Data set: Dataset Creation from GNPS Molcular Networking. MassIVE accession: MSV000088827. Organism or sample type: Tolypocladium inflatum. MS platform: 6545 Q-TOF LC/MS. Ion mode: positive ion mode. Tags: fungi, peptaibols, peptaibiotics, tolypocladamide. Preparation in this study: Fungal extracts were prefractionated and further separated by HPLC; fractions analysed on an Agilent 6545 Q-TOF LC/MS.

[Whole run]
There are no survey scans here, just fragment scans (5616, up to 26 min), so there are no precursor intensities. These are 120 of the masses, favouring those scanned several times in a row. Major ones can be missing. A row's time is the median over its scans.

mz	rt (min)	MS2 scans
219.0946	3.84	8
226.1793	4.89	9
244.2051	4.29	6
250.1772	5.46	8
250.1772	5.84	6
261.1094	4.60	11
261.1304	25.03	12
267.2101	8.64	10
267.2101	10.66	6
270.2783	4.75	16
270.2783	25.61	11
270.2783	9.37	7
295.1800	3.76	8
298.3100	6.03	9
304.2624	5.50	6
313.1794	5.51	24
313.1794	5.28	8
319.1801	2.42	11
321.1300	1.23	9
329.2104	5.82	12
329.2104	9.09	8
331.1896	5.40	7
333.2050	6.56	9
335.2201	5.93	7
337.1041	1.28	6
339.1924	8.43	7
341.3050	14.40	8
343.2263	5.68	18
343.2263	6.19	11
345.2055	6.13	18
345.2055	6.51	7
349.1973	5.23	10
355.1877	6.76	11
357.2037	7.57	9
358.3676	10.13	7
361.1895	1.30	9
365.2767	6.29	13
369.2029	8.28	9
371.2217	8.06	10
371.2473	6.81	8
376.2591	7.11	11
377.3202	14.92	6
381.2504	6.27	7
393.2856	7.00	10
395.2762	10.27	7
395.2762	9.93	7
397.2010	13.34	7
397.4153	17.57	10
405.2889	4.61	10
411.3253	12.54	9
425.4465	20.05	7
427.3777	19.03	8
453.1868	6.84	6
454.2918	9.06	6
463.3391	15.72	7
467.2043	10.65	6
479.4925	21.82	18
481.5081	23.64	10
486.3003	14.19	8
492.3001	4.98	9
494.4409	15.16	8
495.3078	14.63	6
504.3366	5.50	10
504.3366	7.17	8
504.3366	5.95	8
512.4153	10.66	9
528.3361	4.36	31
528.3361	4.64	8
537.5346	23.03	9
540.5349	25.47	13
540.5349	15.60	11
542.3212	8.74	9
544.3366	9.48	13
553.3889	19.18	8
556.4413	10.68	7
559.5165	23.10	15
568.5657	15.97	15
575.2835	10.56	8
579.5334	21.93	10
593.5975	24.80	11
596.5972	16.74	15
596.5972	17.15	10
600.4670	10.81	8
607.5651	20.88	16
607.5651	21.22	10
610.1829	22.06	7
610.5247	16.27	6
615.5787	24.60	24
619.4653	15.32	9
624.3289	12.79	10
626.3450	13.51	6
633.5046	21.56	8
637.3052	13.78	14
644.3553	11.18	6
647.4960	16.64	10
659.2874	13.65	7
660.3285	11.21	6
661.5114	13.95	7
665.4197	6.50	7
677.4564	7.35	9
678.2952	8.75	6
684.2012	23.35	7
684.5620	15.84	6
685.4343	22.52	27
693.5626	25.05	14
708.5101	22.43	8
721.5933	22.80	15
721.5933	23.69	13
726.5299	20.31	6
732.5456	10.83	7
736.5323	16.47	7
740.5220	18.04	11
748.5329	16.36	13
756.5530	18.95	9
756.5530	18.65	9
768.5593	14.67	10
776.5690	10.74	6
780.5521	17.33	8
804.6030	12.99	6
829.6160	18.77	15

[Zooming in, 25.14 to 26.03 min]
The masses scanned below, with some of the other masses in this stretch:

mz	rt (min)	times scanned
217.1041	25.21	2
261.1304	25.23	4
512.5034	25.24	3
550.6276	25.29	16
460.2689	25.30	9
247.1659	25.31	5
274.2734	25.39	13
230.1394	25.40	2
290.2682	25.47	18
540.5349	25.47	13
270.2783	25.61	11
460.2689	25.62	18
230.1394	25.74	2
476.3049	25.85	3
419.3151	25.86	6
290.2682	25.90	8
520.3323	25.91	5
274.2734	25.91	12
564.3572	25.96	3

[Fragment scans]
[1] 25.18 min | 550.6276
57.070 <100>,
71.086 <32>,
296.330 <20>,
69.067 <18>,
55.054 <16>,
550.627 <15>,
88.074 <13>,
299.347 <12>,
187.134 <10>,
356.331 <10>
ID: Ion formula C38H80N+; adduct and structure open.
Peaks: m/z 55.054 C4H7+; m/z 57.070 C4H9+; m/z 71.086 C5H11+; m/z 296.330 C20H42N+; m/z 550.627 C38H80N+ (precursor)

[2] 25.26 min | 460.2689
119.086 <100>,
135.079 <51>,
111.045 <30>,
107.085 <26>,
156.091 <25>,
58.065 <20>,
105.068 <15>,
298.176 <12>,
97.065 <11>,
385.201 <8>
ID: Ion formula C26H38NO6+; adduct and structure open.
Peaks: m/z 58.065 C3H8N+; m/z 97.065 C6H9O+; m/z 107.085 C8H11+; m/z 119.086 C9H11+; m/z 385.201 C23H29O5+ (C3H9NO lost)

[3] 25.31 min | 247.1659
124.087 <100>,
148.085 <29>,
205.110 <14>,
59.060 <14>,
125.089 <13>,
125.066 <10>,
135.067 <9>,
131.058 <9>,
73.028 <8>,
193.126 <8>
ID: Tentative composition C12H19N6+. This scan alone may not settle the call.
Peaks: m/z 59.060 C2H7N2+; m/z 124.087 C6H10N3+; m/z 135.067 C6H7N4+

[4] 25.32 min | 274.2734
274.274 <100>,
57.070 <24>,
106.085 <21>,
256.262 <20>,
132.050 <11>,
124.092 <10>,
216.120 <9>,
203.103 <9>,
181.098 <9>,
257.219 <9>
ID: Ion formula C16H36NO2+; adduct and structure open.

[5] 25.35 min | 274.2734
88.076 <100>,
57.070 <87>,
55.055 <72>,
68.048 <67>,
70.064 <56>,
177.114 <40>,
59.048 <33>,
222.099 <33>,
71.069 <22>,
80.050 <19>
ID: C16H36NO2+; most likely C16H35NO2 as [M+H]+. No structure assigned.
Peaks: m/z 55.055 C4H7+; m/z 57.070 C4H9+; m/z 70.064 C4H8N+; m/z 88.076 C4H10NO+
Chance of each structure: Lauryldiethanolamine, CCCCCCCCCCCCN(CCO)CCO as [M+H]+: 0.44; Palmitic acid, CCCCCCCCCCCCCCCC(=O)O as [M+NH4]+: 0.07; other: 0.49

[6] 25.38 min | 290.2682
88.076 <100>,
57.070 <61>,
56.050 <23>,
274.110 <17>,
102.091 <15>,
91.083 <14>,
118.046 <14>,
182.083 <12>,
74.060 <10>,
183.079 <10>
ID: Ion formula C16H36NO3+; adduct and structure open.
Peaks: m/z 56.050 C3H6N+; m/z 57.070 C4H9+; m/z 74.060 C3H8NO+; m/z 88.076 C4H10NO+; m/z 102.091 C5H12NO+

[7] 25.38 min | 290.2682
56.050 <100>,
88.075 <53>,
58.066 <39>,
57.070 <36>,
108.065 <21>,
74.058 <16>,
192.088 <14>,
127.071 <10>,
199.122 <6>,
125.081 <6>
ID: Ion formula C16H36NO3+; adduct and structure open.
Peaks: m/z 56.050 C3H6N+; m/z 57.070 C4H9+; m/z 58.066 C3H8N+; m/z 88.075 C4H10NO+; m/z 108.065 C3H10NO3+

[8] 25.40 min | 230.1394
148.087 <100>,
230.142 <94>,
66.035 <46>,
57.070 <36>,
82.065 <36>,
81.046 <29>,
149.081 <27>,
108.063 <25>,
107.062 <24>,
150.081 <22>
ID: Fragments with one fitting formula: 149.081 C6H13O4+, 148.087 C8H10N3+, 82.065 C5H8N+, 57.070 C4H9+. No confident formula. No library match.

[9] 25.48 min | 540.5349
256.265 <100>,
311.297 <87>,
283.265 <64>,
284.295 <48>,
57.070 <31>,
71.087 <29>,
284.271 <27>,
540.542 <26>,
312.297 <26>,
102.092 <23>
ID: Ion formula C34H70NO3+; adduct and structure open. This scan alone may not settle the call.

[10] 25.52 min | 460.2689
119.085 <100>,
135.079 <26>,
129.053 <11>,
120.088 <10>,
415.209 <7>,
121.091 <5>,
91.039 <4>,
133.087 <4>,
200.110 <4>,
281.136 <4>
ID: Tentative composition C26H38NO6+. This scan alone may not settle the call.
Peaks: m/z 91.039 C3H7O3+; m/z 119.085 C9H11+; m/z 135.079 C9H11O+

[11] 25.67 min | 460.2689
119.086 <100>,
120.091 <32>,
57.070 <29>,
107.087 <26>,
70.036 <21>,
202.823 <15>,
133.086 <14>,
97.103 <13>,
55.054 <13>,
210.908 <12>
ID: Ion formula C26H38NO6+; adduct and structure open.
Peaks: m/z 55.054 C4H7+; m/z 57.070 C4H9+; m/z 119.086 C9H11+

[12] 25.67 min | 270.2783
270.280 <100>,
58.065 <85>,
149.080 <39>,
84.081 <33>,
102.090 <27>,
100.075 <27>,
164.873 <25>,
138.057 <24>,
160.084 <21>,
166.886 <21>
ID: Tentative composition C17H36NO+. This scan alone may not settle the call.

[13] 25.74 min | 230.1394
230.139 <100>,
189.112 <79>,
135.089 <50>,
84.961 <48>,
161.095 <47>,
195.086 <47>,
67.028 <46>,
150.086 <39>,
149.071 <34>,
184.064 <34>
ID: Tentative composition C12H16N5+. The call may need more than this one scan. Much of the strong signal is not assigned to this ion.

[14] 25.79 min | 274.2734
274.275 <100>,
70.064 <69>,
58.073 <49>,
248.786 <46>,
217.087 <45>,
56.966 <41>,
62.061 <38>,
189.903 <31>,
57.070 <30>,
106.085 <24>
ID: Tentative composition C16H36NO2+. Much of the strong signal is not assigned to this ion.

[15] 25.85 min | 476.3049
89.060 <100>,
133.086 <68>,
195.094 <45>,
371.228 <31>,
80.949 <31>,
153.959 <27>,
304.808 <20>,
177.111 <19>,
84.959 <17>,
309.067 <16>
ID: Tentative composition C20H46NO11+. This scan alone may not settle the call.

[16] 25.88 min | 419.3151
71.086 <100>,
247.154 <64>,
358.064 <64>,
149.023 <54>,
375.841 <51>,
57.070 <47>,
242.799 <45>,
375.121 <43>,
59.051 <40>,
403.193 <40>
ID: C26H43O4+; most likely C26H42O4 as [M+H]+. No structure assigned. Much of the strong signal is not assigned to this ion.

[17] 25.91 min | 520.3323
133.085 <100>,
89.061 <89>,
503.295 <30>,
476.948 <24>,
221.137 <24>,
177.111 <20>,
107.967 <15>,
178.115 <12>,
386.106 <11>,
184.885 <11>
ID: [M+NH4]+ of C22H46O12, probably undecaethylene glycol, OCCOCCOCCOCCOCCOCCOCCOCCOCCOCCOCCO.

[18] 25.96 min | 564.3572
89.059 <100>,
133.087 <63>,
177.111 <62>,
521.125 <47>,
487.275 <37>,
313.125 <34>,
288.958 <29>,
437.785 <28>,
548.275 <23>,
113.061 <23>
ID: [M+NH4]+ of C24H50O13; best candidate, uncertain: dodecaethylene glycol, OCCOCCOCCOCCOCCOCCOCCOCCOCCOCCOCCOCCO.

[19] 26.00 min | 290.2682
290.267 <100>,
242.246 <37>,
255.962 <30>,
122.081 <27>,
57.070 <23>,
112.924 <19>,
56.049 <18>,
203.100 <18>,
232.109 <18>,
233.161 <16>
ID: Fragments with one fitting formula: 122.081 C4H12NO3+, 57.070 C4H9+, 56.049 C3H6N+. No confident formula. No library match.

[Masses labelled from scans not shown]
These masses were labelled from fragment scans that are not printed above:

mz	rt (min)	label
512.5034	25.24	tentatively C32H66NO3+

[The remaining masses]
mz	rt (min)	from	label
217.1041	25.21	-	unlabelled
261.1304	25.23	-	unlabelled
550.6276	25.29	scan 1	C38H80N+
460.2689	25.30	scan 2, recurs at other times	C26H38NO6+ (perhaps background, or a peak's tail)
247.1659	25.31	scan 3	tentatively C12H19N6+
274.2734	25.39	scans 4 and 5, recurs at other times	probably C16H35NO2 [M+H]+ (perhaps background, or a peak's tail)
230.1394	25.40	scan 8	unlabelled
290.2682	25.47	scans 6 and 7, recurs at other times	C16H36NO3+ (perhaps background, or a peak's tail)
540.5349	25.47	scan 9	probably C34H70NO3+
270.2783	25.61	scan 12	tentatively C17H36NO+
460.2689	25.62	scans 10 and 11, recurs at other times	tentatively C26H38NO6+ (perhaps background, or a peak's tail)
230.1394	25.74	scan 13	tentatively C12H16N5+ (the spectrum may be mixed)
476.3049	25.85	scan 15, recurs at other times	tentatively C20H46NO11+ (perhaps background, or a peak's tail)
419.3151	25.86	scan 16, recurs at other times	probably C26H42O4 [M+H]+ (the spectrum may be mixed) (perhaps background, or a peak's tail)
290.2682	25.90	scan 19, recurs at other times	unlabelled (perhaps background, or a peak's tail)
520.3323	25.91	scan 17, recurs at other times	likely undecaethylene glycol, C22H46O12 [M+NH4]+, usually a lab contaminant (perhaps background, or a peak's tail)
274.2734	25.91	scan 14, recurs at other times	tentatively C16H36NO2+ (the spectrum may be mixed) (perhaps background, or a peak's tail)
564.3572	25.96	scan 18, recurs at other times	tentatively dodecaethylene glycol, C24H50O13 [M+NH4]+, usually a lab contaminant (perhaps background, or a peak's tail)